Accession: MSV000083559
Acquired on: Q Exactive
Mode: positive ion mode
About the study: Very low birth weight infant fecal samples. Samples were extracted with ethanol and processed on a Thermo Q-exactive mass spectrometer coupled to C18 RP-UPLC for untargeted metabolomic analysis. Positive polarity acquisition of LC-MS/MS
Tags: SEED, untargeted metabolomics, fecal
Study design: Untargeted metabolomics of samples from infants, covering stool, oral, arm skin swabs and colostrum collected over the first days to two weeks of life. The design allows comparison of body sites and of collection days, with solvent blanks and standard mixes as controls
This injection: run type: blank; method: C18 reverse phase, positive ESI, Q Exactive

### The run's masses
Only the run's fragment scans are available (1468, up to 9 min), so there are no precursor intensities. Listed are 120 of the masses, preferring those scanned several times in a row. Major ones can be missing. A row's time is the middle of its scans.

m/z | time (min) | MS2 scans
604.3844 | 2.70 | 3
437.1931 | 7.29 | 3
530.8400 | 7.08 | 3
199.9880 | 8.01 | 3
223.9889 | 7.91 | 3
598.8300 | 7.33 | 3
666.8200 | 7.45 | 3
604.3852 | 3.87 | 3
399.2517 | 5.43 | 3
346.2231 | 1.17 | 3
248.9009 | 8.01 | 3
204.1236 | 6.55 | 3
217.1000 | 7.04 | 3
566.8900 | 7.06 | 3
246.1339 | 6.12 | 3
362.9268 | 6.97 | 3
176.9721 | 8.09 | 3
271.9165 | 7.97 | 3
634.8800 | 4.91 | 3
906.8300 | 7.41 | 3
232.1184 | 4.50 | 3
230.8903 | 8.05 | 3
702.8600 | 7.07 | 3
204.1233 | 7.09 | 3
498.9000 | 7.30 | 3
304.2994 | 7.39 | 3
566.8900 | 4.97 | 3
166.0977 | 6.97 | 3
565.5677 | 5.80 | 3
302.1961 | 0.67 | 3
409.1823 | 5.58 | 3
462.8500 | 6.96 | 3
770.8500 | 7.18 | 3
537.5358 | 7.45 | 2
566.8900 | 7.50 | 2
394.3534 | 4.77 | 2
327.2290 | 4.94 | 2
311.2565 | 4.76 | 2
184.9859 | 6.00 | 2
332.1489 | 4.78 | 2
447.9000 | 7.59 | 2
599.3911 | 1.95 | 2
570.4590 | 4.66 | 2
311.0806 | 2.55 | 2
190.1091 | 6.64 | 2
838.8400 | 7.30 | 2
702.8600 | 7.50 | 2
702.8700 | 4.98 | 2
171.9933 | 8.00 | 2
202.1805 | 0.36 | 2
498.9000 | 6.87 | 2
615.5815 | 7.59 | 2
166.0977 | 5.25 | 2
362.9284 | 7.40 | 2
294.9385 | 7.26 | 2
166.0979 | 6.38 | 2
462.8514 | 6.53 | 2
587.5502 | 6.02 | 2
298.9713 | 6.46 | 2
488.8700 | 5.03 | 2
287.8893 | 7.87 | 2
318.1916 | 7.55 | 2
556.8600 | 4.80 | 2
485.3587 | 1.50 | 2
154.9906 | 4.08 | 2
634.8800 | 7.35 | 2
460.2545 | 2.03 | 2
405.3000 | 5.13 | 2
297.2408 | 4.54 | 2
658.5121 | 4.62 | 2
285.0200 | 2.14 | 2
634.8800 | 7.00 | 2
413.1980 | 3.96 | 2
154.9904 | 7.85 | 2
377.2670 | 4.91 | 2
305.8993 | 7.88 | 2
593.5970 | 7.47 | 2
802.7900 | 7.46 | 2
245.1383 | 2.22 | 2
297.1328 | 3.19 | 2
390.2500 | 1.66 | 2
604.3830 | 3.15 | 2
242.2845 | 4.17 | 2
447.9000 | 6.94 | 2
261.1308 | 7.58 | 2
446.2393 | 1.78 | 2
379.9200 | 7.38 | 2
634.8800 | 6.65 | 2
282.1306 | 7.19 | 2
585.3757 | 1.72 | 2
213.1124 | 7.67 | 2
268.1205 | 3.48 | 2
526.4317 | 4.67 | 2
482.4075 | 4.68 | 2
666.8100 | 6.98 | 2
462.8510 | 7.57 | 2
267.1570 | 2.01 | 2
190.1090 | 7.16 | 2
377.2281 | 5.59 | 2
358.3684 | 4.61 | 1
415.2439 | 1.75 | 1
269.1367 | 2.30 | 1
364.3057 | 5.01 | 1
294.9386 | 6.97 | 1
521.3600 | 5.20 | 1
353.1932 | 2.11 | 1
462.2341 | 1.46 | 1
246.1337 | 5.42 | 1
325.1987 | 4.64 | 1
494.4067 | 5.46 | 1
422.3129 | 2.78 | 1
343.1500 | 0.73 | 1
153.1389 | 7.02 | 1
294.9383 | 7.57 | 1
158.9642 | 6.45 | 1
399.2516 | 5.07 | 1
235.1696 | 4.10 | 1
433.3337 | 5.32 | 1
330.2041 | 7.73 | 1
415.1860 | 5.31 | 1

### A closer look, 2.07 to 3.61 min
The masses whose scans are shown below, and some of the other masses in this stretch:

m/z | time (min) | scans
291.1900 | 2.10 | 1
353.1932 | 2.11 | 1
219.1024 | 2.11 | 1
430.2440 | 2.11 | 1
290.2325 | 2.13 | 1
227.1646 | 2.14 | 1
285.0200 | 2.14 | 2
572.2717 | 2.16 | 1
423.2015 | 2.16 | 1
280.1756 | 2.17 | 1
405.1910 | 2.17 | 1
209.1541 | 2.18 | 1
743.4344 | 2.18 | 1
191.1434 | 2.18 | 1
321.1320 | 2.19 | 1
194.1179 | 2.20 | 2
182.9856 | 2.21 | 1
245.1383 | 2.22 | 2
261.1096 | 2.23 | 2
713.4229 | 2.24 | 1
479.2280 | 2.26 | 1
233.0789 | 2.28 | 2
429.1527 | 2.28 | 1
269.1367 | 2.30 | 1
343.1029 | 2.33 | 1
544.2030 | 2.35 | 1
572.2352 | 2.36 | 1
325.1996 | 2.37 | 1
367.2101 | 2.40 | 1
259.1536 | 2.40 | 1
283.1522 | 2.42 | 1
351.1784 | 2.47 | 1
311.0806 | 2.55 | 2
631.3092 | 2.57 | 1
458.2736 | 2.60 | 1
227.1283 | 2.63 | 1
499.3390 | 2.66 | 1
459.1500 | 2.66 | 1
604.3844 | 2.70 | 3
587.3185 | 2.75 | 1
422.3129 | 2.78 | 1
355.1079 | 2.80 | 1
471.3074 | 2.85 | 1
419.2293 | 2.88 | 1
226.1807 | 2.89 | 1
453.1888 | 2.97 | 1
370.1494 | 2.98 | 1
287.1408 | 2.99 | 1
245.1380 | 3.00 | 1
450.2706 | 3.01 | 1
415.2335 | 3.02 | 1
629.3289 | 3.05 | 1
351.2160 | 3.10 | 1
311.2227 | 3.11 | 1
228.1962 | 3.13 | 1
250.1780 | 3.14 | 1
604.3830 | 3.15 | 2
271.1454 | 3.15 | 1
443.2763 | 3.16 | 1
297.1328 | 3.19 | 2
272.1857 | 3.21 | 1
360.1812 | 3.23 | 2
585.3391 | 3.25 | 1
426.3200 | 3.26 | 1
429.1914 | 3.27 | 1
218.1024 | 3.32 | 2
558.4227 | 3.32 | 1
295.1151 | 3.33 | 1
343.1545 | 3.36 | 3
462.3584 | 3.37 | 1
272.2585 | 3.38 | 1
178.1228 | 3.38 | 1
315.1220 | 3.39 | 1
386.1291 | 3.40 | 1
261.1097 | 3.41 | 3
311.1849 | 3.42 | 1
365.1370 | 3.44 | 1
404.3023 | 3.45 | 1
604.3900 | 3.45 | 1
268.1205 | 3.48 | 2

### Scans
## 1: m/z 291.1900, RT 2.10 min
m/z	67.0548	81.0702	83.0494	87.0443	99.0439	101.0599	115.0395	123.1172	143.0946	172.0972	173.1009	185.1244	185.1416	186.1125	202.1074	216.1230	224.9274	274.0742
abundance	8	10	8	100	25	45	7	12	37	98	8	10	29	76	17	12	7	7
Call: Small ions: 123.1172 C9H15+, 115.0395 C5H7O3+, 87.0443 C4H7O2+, 83.0494 C5H7O+, 81.0702 C6H9+, 67.0548 C5H7+. Tentative formulas, best first: C13H27N2O5+ 0.22.

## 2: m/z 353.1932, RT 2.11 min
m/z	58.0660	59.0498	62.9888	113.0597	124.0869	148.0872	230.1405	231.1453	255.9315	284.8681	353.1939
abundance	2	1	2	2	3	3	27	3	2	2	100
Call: Tentative composition C17H30NaO6+. A better scan would help confirm this.

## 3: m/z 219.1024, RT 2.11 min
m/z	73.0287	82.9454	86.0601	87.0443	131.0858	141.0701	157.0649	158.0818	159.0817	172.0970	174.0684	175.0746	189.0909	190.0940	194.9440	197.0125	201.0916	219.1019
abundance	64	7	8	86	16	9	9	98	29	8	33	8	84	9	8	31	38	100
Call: Tentative composition C13H15O3+. (p = 0.82).
Assigned peaks: 73.0287: C3H5O2+ loss of C10H10O | 87.0443: C4H7O2+ loss of C9H8O | 131.0858: C10H11+ loss of C3H4O3 | 141.0701: C11H9+ loss of C2H6O3 | 157.0649: C11H9O+ loss of C2H6O2 | 174.0684: C11H10O2+• | 189.0909: C12H13O2+ loss of CH2O | 201.0916: C13H13O2+ loss of H2O | 219.1019: C13H15O3+ (precursor)

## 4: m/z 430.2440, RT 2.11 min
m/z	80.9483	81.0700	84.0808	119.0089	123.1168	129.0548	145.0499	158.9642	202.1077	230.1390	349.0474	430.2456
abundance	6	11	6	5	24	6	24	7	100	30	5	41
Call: Ion C21H36NO8+, likely [M+H]+ of C21H35NO8; structure open. (p = 0.85).
Candidates for C21H35NO8 [M+H]+, with the chance of each: CCOC(=O)CCC(=O)OCCN1C(C)(C)CC(OC(=O)CCC(=O)O)CC1(C)C (in silico) 0.20 | something else 0.80
Assigned peaks: 81.0700: C6H9+ | 84.0808: C5H10N+ | 123.1168: C9H15+ | 129.0548: C6H9O3+ | 145.0499: C6H9O4+ | 202.1077: C9H16NO4+ | 230.1390: C11H20NO4+ | 430.2456: C21H36NO8+ (precursor)

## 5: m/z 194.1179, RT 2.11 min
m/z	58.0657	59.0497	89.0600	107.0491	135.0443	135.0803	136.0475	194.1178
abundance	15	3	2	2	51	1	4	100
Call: [M]+ of C11H16NO2; a weak lead is (4-carboxyphenyl)methyl-trimethylazanium, C[N+](C)(C)Cc1ccc(C(=O)O)cc1 or something close to it. (p = 0.52).
Candidates for C11H16NO2 [M]+, with the chance of each: (4-carboxyphenyl)methyl-trimethylazanium, C[N+](C)(C)Cc1ccc(C(=O)O)cc1 0.40 | (3-carboxyphenyl)methyl-trimethylazanium, C[N+](C)(C)Cc1cccc(C(=O)O)c1 0.06 | something else 0.54
Assigned peaks: 58.0657: C3H8N+ loss of C8H8O2 | 59.0497: C3H7O+ loss of C8H9NO | 107.0491: C7H7O+ loss of C4H9NO | 135.0443: C8H7O2+ loss of C3H9N | 194.1178: C11H16NO2+ (precursor)

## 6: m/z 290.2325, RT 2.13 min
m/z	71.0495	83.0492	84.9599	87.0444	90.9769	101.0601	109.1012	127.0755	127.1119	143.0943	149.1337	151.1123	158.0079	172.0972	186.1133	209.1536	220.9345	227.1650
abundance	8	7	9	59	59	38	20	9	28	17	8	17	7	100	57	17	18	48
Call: Ion C15H32NO4+, likely [M+NH4]+ of C15H28O4; structure open. A better scan would help confirm this. (p = 0.80).
Assigned peaks: 71.0495: C4H7O+ | 83.0492: C5H7O+ | 87.0444: C4H7O2+ | 101.0601: C5H9O2+ loss of C10H23NO2 | 109.1012: C8H13+ | 127.0755: C7H11O2+ | 127.1119: C8H15O+ loss of C7H17NO3 | 151.1123: C10H15O+ | 209.1536: C13H21O2+ | 227.1650: C13H23O3+

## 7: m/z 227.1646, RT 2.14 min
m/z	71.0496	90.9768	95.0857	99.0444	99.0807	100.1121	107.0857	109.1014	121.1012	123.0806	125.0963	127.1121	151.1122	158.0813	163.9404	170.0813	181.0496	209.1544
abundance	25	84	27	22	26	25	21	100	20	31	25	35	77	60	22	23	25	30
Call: Tentative composition C13H23O3+. (p = 0.59).
Assigned peaks: 71.0496: C4H7O+ loss of C9H16O2 | 95.0857: C7H11+ loss of C6H12O3 | 99.0444: C5H7O2+ loss of C8H16O | 99.0807: C6H11O+ loss of C7H12O2 | 107.0857: C8H11+ loss of C5H12O3 | 109.1014: C8H13+ loss of C5H10O3 | 121.1012: C9H13+ loss of C4H10O3 | 123.0806: C8H11O+ loss of C5H12O2 | 125.0963: C8H13O+ loss of C5H10O2 | 127.1121: C8H15O+ loss of C5H8O2 | 151.1122: C10H15O+ loss of C3H8O2 | 209.1544: C13H21O2+ loss of H2O

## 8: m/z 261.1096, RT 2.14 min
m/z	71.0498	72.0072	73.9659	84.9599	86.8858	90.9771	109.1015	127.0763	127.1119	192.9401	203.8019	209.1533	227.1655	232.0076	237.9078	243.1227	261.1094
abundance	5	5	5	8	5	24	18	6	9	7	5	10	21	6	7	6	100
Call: Tentative composition C13H18NaO4+. Another ion of the same compound would help confirm this.

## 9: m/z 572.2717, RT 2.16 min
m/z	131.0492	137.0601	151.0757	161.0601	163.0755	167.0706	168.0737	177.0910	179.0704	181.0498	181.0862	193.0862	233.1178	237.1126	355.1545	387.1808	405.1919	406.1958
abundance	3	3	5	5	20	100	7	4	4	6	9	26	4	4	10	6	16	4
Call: [M+NH4]+ of C27H38O12; a weak lead is Ssioriside, COc1cc(CC(CO)C(COC2OCC(O)C(O)C2O)Cc2cc(OC)c(O)c(OC)c2)cc(OC)c1O or something close to it. (p = 0.69).
Assigned peaks: 151.0757: C9H11O2+ | 161.0601: C10H9O2+ | 163.0755: C10H11O2+ | 167.0706: C9H11O3+ | 181.0498: C9H9O4+ | 181.0862: C10H13O3+ | 193.0862: C11H13O3+ | 405.1919: C22H29O7+ loss of C5H13NO5

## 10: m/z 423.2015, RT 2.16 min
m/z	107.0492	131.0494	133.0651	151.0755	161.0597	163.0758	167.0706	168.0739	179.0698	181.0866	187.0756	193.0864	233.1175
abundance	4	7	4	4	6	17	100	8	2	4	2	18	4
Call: [M+H]+ of C22H30O8; best candidate, uncertain: 5,5'-Dimethoxysecoisolariciresinol, COc1cc(CC(CO)C(CO)Cc2cc(OC)c(O)c(OC)c2)cc(OC)c1O. (p = 0.55).
Candidates for C22H30O8 [M+H]+, with the chance of each: 5,5'-Dimethoxysecoisolariciresinol, COc1cc(CC(CO)C(CO)Cc2cc(OC)c(O)c(OC)c2)cc(OC)c1O 0.55 | COc1cc(CC(O)C(O)CC(O)CCc2cc(OC)c(O)c(OC)c2)ccc1O 0.04 | something else 0.41
Assigned peaks: 131.0494: C9H7O+ | 161.0597: C10H9O2+ | 163.0758: C10H11O2+ | 167.0706: C9H11O3+ | 181.0866: C10H13O3+ | 193.0864: C11H13O3+ | 233.1175: C14H17O3+ loss of C8H14O5

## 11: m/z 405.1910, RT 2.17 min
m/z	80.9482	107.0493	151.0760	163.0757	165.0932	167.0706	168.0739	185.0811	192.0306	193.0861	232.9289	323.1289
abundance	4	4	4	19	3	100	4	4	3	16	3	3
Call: Comes out with scan 10, and the two masses fit one molecule, C22H30O8, as [M+H]+ there and [M+H-H2O]+ here. The ion is then C22H29O7+.
Assigned peaks: 151.0760: C9H11O2+ | 163.0757: C10H11O2+ | 167.0706: C9H11O3+ | 193.0861: C11H13O3+

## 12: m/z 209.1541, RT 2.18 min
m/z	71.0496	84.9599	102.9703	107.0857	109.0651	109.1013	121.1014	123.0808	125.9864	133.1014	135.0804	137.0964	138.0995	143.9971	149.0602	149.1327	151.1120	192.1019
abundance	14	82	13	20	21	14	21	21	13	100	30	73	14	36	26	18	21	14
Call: Ion C13H21O2+, likely [M+H]+ of C13H20O2; structure open. (p = 0.76).
Candidates for C13H20O2 [M+H]+, with the chance of each: CC(=O)C=CC12OC1(C)CCCC2(C)C 0.05 | CC(=O)C=CC1C(C)=CC(O)CC1(C)C 0.05 | something else 0.90
Assigned peaks: 71.0496: C4H7O+ loss of C9H14O | 107.0857: C8H11+ loss of C5H10O2 | 109.0651: C7H9O+ loss of C6H12O | 109.1013: C8H13+ loss of C5H8O2 | 121.1014: C9H13+ loss of C4H8O2 | 123.0808: C8H11O+ loss of C5H10O | 133.1014: C10H13+ loss of C3H8O2 | 135.0804: C9H11O+ loss of C4H10O | 137.0964: C9H13O+ loss of C4H8O | 149.1327: C11H17+ loss of C2H4O2 | 151.1120: C10H15O+ loss of C3H6O

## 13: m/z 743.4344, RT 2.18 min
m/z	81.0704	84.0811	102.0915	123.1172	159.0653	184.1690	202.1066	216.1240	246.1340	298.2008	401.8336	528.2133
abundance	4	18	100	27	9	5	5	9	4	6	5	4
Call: Small ions: 123.1172 C9H15+, 84.0811 C5H10N+.

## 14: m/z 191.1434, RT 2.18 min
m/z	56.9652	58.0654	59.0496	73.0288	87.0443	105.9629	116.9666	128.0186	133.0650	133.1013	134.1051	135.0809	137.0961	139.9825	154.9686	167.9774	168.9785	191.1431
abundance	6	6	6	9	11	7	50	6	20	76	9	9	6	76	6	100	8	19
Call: Ion formula C13H19O+; adduct and structure open. A better scan would help confirm this. Some main peaks are unassigned, so the spectrum may be mixed.

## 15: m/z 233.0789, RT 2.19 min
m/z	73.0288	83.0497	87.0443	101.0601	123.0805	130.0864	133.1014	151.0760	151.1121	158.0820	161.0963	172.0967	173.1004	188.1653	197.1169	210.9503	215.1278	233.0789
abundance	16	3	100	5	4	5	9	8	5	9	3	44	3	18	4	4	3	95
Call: [M+Na]+ of C11H14O4; best candidate, uncertain: 2-(2-Hydroxyethoxy)ethyl benzoate, O=C(OCCOCCO)c1ccccc1. Another ion of the same compound would help confirm this. (p = 0.67).
Assigned peaks: 73.0288: C3H5O2+ loss of C8H9NaO2 | 87.0443: C4H7O2+ loss of C7H7NaO2 | 101.0601: C5H9O2+ loss of C6H5NaO2 | 151.0760: C9H11O2+ loss of C2H3NaO2 | 233.0789: C11H14NaO4+ (precursor)

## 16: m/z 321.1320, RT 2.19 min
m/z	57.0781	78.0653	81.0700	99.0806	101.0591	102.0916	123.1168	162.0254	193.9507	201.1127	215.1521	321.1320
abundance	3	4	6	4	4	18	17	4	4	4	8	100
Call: Tentative composition C15H22NaO6+. A better scan would help confirm this.

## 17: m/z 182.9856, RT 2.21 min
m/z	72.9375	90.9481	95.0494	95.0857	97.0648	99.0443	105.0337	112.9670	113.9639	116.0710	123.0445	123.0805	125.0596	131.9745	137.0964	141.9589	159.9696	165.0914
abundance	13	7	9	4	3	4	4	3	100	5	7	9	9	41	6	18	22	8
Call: Probably not a sample metabolite as such: iron adduct ion, FeC5H7N2O2+. A better scan would help confirm this. (p = 0.91)

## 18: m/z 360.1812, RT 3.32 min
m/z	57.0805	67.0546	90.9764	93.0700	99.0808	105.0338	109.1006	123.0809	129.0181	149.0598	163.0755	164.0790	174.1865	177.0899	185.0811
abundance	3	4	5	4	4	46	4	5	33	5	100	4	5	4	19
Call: Ion C20H26NO5+, likely [M+NH4]+ of C20H22O5; structure open. (p = 0.93).
Assigned peaks: 67.0546: C5H7+ | 93.0700: C7H9+ | 99.0808: C6H11O+ | 105.0338: C7H5O+ | 109.1006: C8H13+ | 123.0809: C8H11O+ | 129.0181: C5H5O4+ | 149.0598: C9H9O2+ | 163.0755: C10H11O2+ loss of C10H15NO3 | 185.0811: C9H13O4+ loss of C11H13NO

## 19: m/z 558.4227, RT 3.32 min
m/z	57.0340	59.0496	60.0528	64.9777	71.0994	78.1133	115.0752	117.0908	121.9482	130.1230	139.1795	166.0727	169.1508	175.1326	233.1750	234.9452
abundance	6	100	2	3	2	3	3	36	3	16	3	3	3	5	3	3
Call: PPG (9), CC(O)COC(C)COC(C)COC(C)COC(C)COC(C)COC(C)COC(C)COC(C)CO; C27H56O10, [M+NH4]+. No standard was run. (p = 0.95).
Candidates for C27H56O10 [M+NH4]+, with the chance of each: PPG (9), CC(O)COC(C)COC(C)COC(C)COC(C)COC(C)COC(C)COC(C)COC(C)CO 0.95 | something else 0.05
Assigned peaks: 57.0340: C3H5O+ | 59.0496: C3H7O+ | 117.0908: C6H13O2+ | 175.1326: C9H19O3+

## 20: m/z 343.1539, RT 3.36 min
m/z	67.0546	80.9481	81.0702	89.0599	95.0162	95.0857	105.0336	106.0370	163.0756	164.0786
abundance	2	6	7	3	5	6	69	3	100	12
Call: [M+H]+ of C20H22O5; best candidate, uncertain: Di(propylene glycol) dibenzoate, CC(COCC(C)OC(=O)c1ccccc1)OC(=O)c1ccccc1. (p = 0.60).
Candidates for C20H22O5 [M+H]+, with the chance of each: Di(propylene glycol) dibenzoate, CC(COCC(C)OC(=O)c1ccccc1)OC(=O)c1ccccc1 0.60 | 2-(2-benzoyloxypropoxy)propyl benzoate, CC(COC(=O)c1ccccc1)OCC(C)OC(=O)c1ccccc1 0.11 | 3-(3-benzoyloxypropoxy)propyl benzoate, O=C(OCCCOCCCOC(=O)c1ccccc1)c1ccccc1 0.10 | 2-(1-benzoyloxypropan-2-yloxy)propyl benzoate, CC(COC(=O)c1ccccc1)OC(C)COC(=O)c1ccccc1 0.09 | something else 0.10
Assigned peaks: 81.0702: C6H9+ | 95.0857: C7H11+ | 105.0336: C7H5O+ | 163.0756: C10H11O2+ loss of C10H12O3

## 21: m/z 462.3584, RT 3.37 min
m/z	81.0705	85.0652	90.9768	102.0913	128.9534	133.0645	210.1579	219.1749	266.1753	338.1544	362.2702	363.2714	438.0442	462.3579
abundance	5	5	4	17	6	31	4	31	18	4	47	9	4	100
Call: Ion C28H48NO4+, likely [M+H]+ of C28H47NO4; structure open. (p = 0.86).
Candidates for C28H47NO4 [M+H]+, with the chance of each: CCCCc1cc(CCC(=O)OCCN2C(C)(C)CC(O)CC2(C)C)cc(CCCC)c1O 0.21 | CC(C)(C)c1cc(CCC(=O)OCCN2C(C)(C)CC(O)CC2(C)C)cc(C(C)(C)C)c1O (in silico) 0.09 | CC(C)(C)c1cc(CCC(=O)OC2CC(C)(C)N(CCO)C(C)(C)C2)cc(C(C)(C)C)c1O 0.08 | something else 0.62
Assigned peaks: 81.0705: C6H9+ | 85.0652: C5H9O+ | 102.0913: C5H12NO+ | 133.0645: C9H9O+ | 219.1749: C15H23O+ | 266.1753: C15H24NO3+ loss of C13H24O | 362.2702: C22H36NO3+ loss of C6H12O | 462.3579: C28H48NO4+ (precursor)

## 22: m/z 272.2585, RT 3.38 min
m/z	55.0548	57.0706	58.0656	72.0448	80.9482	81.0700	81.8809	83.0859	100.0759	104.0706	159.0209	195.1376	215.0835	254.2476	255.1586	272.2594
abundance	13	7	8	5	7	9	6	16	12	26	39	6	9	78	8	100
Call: Ion C16H34NO2+, likely [M+H]+ of C16H33NO2; structure open. (p = 0.75).
Candidates for C16H33NO2 [M+H]+, with the chance of each: 3-dehydrohexadecasphinganine, CCCCCCCCCCCCCC(=O)C(N)CO 0.11 | 2-hydroxy-N-methylpentadecanamide, CCCCCCCCCCCCCC(O)C(=O)NC 0.04 | something else 0.85
Assigned peaks: 55.0548: C4H7+ | 57.0706: C4H9+ | 58.0656: C3H8N+ | 72.0448: C3H6NO+ | 81.0700: C6H9+ | 83.0859: C6H11+ loss of C10H23NO2 | 100.0759: C5H10NO+ loss of C11H24O | 104.0706: C4H10NO2+ loss of C12H24 | 254.2476: C16H32NO+ loss of H2O | 272.2594: C16H34NO2+ (precursor)

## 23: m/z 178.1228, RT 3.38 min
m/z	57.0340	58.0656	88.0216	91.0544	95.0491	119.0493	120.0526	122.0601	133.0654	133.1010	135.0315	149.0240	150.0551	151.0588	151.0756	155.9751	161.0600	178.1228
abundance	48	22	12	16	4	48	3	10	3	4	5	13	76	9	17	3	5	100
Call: Ion C11H16NO+, likely [M+H]+ of C11H15NO; structure open. (p = 0.74).
Assigned peaks: 57.0340: C3H5O+ loss of C8H11N | 58.0656: C3H8N+ loss of C8H8O | 91.0544: C7H7+ loss of C4H9NO | 95.0491: C6H7O+ loss of C5H9N | 119.0493: C8H7O+ loss of C3H9N | 122.0601: C7H8NO+ loss of C4H8 | 133.1010: C10H13+ loss of CH3NO | 178.1228: C11H16NO+ (precursor)

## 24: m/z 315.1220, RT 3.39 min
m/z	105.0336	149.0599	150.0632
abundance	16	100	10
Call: Likely Diethylene glycol dibenzoate, O=C(OCCOCCOC(=O)c1ccccc1)c1ccccc1 (C18H18O5, [M+H]+). (p = 0.84).
Candidates for C18H18O5 [M+H]+, with the chance of each: Diethylene glycol dibenzoate, O=C(OCCOCCOC(=O)c1ccccc1)c1ccccc1 0.84 | something else 0.16
Assigned peaks: 105.0336: C7H5O+ benzoyl | 149.0599: C9H9O2+ (*CCOC(=O)c1ccccc1)

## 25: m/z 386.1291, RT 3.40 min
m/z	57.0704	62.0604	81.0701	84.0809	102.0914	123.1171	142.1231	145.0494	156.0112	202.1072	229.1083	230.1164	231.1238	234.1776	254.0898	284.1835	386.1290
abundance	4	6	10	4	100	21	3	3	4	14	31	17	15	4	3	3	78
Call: Ion C18H20N5O3S+, likely [M+H]+ of C18H19N5O3S; structure open. (p = 0.93).
Candidates for C18H19N5O3S [M+H]+, with the chance of each: Nc1ccc(S(=O)(=O)Nc2nc3ccccc3nc2N2CCOCC2)cc1 0.41 | something else 0.59
Assigned peaks: 57.0704: C4H9+ | 62.0604: C2H8NO+ | 81.0701: C6H9+ | 102.0914: C5H12NO+ | 123.1171: C9H15+ | 229.1083: C12H13N4O+ loss of C6H7NO2S | 231.1238: C12H15N4O+ loss of C6H5NO2S | 386.1290: C18H20N5O3S+ (precursor)

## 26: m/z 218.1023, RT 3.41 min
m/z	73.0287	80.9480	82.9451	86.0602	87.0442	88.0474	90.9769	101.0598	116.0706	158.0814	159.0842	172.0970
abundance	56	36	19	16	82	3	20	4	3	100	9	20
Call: Ion C9H16NO5+, likely [M+H]+ of C9H15NO5; structure open. (p = 0.82).
Assigned peaks: 73.0287: C3H5O2+ loss of C6H11NO3 | 86.0602: C4H8NO+ loss of C5H8O4 | 87.0442: C4H7O2+ loss of C5H9NO3 | 158.0814: C7H12NO3+ loss of C2H4O2 | 172.0970: C8H14NO3+ loss of CH2O2

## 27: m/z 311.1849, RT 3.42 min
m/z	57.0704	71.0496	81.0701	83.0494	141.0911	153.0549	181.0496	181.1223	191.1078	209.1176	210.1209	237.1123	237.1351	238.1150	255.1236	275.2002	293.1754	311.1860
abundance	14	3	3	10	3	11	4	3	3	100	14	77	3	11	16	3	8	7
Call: Ion C17H27O5+, likely [M+H]+ of C17H26O5; structure open. (p = 0.80).
Assigned peaks: 57.0704: C4H9+ | 83.0494: C5H7O+ | 153.0549: C8H9O3+ loss of C9H18O2 | 209.1176: C12H17O3+ loss of C5H10O2 | 237.1123: C13H17O4+ loss of C4H10O | 255.1236: C13H19O5+ loss of C4H8 | 293.1754: C17H25O4+ loss of H2O | 311.1860: C17H27O5+ (precursor)

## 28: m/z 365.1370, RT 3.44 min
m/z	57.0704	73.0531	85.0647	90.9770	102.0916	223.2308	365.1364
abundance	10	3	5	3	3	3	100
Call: Tentative composition C20H22NaO5+. A better scan would help confirm this. (p = 0.78).
Assigned peaks: 57.0704: C4H9+ | 85.0647: C5H9O+ | 365.1364: C20H22NaO5+ (precursor)

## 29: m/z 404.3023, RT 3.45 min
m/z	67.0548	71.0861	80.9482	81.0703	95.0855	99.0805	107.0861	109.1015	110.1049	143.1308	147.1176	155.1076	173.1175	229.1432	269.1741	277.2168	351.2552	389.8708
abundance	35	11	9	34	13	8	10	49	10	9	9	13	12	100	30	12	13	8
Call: Ion C21H42NO6+, likely [M+NH4]+ of C21H38O6; structure open. (p = 0.93).
Assigned peaks: 67.0548: C5H7+ | 71.0861: C5H11+ | 81.0703: C6H9+ | 95.0855: C7H11+ | 99.0805: C6H11O+ | 107.0861: C8H11+ | 109.1015: C8H13+ | 147.1176: C11H15+ | 155.1076: C9H15O2+ | 173.1175: C9H17O3+ | 229.1432: C12H21O4+ loss of C9H21NO2 | 277.2168: C18H29O2+ | 351.2552: C21H35O4+ loss of 2 H2O + NH3

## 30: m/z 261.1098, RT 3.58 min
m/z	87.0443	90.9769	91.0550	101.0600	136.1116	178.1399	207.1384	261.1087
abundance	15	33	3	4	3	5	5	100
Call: Tentative composition C13H18NaO4+. A better scan would help confirm this.

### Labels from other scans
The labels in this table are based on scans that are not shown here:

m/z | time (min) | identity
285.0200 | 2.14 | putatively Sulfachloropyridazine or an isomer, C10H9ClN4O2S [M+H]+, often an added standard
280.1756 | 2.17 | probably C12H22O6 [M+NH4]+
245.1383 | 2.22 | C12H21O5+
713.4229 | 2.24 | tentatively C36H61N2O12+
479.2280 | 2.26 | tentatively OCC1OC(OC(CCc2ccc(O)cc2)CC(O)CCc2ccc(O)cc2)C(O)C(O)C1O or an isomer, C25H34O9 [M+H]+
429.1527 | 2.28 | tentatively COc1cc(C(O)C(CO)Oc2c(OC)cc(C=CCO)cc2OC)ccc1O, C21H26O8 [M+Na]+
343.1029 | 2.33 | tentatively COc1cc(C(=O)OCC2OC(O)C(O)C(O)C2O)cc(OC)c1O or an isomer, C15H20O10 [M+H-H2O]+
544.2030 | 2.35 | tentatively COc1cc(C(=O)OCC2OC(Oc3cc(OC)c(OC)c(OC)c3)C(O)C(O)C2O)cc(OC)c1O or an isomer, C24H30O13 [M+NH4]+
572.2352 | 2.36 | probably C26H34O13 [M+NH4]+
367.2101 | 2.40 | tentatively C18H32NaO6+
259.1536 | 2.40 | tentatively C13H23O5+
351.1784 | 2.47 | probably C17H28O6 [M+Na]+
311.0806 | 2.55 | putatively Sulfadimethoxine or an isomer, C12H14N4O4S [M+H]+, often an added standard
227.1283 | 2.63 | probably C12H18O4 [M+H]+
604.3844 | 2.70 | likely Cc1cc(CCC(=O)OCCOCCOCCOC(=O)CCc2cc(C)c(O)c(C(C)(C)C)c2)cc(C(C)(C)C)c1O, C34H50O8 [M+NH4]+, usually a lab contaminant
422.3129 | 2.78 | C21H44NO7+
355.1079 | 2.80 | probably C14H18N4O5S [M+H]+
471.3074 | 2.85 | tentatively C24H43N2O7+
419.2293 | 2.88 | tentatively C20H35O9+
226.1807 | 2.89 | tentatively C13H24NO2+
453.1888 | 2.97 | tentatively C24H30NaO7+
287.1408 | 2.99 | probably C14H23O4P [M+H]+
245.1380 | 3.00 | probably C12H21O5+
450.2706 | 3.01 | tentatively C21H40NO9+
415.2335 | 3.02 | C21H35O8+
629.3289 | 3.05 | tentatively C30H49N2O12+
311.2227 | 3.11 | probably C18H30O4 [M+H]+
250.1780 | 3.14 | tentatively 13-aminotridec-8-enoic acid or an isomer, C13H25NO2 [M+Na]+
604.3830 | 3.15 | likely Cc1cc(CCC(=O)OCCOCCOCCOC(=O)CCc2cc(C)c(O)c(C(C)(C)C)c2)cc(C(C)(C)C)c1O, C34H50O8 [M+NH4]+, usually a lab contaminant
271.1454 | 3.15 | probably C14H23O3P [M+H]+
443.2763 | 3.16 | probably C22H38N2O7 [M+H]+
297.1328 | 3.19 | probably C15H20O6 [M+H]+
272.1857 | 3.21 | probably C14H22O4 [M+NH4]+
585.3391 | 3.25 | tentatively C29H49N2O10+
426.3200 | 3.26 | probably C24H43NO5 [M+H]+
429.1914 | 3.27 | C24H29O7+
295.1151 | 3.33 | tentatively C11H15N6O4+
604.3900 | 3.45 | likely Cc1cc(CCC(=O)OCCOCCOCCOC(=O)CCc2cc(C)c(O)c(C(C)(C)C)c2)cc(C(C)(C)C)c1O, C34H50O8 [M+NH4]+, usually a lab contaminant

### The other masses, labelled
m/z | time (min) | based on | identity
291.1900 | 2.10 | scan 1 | not assigned
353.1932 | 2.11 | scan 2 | tentatively C17H30NaO6+
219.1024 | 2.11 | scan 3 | tentatively C13H15O3+
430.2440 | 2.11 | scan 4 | probably C21H35NO8 [M+H]+
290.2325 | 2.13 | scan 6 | probably C15H28O4 [M+NH4]+
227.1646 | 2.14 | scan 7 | tentatively C13H23O3+
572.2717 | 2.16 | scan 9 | tentatively Ssioriside or an isomer, C27H38O12 [M+NH4]+
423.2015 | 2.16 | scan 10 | tentatively 5,5'-Dimethoxysecoisolariciresinol, C22H30O8 [M+H]+
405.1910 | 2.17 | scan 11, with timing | probably [M+H-H2O]+ of the molecule that gives 423.2015 (tentatively 5,5'-Dimethoxysecoisolariciresinol)
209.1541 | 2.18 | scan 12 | probably C13H20O2 [M+H]+
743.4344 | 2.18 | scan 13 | not assigned
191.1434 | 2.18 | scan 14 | probably C13H19O+ (the spectrum may be mixed)
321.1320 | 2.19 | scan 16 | tentatively C15H22NaO6+
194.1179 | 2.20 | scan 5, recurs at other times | tentatively (4-carboxyphenyl)methyl-trimethylazanium or an isomer, C11H16NO2 [M]+, usually a lab contaminant (perhaps background, or a peak's tail)
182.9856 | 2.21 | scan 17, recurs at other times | probably an iron adduct ion (perhaps background, or a peak's tail)
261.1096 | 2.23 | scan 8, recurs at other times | tentatively C13H18NaO4+ (perhaps background, or a peak's tail)
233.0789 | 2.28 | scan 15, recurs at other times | tentatively 2-(2-Hydroxyethoxy)ethyl benzoate, C11H14O4 [M+Na]+, usually a lab contaminant (perhaps background, or a peak's tail)
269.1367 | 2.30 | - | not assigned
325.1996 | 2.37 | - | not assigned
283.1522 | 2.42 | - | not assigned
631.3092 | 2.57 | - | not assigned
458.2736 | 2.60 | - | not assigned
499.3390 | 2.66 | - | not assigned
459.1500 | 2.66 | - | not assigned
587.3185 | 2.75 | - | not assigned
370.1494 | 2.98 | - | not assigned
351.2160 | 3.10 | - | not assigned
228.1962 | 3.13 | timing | probably [M+H]+ of the molecule that gives 250.1780 (tentatively 13-aminotridec-8-enoic acid or an isomer)
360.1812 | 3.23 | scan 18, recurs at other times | probably C20H22O5 [M+NH4]+ (perhaps background, or a peak's tail)
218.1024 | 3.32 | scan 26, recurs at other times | probably C9H15NO5 [M+H]+ (perhaps background, or a peak's tail)
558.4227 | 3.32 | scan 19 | PPG (9), C27H56O10 [M+NH4]+, usually a lab contaminant
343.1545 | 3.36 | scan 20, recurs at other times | tentatively Di(propylene glycol) dibenzoate, C20H22O5 [M+H]+, usually a lab contaminant (perhaps background, or a peak's tail)
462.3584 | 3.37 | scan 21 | probably C28H47NO4 [M+H]+
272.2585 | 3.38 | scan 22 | probably C16H33NO2 [M+H]+
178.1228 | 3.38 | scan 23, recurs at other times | probably C11H15NO [M+H]+ (perhaps background, or a peak's tail)
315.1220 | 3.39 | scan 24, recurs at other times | likely Diethylene glycol dibenzoate, C18H18O5 [M+H]+, usually a lab contaminant (perhaps background, or a peak's tail)
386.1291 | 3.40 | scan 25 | probably C18H19N5O3S [M+H]+
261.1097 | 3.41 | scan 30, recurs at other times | tentatively C13H18NaO4+ (perhaps background, or a peak's tail)
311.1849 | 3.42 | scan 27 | probably C17H26O5 [M+H]+
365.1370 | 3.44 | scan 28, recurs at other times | tentatively C20H22NaO5+ (perhaps background, or a peak's tail)
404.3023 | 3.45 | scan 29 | probably C21H38O6 [M+NH4]+
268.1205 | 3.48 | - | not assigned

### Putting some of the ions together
- At 2.16 min, 2 masses probably come from one molecule, tentatively 5,5'-Dimethoxysecoisolariciresinol (C22H30O8): 423.2015 [M+H]+ and 405.1910 [M+H-H2O]+.
- At 3.14 min, 2 masses probably come from one molecule, tentatively 13-aminotridec-8-enoic acid or an isomer (C13H25NO2): 250.1780 [M+Na]+ and 228.1962 [M+H]+.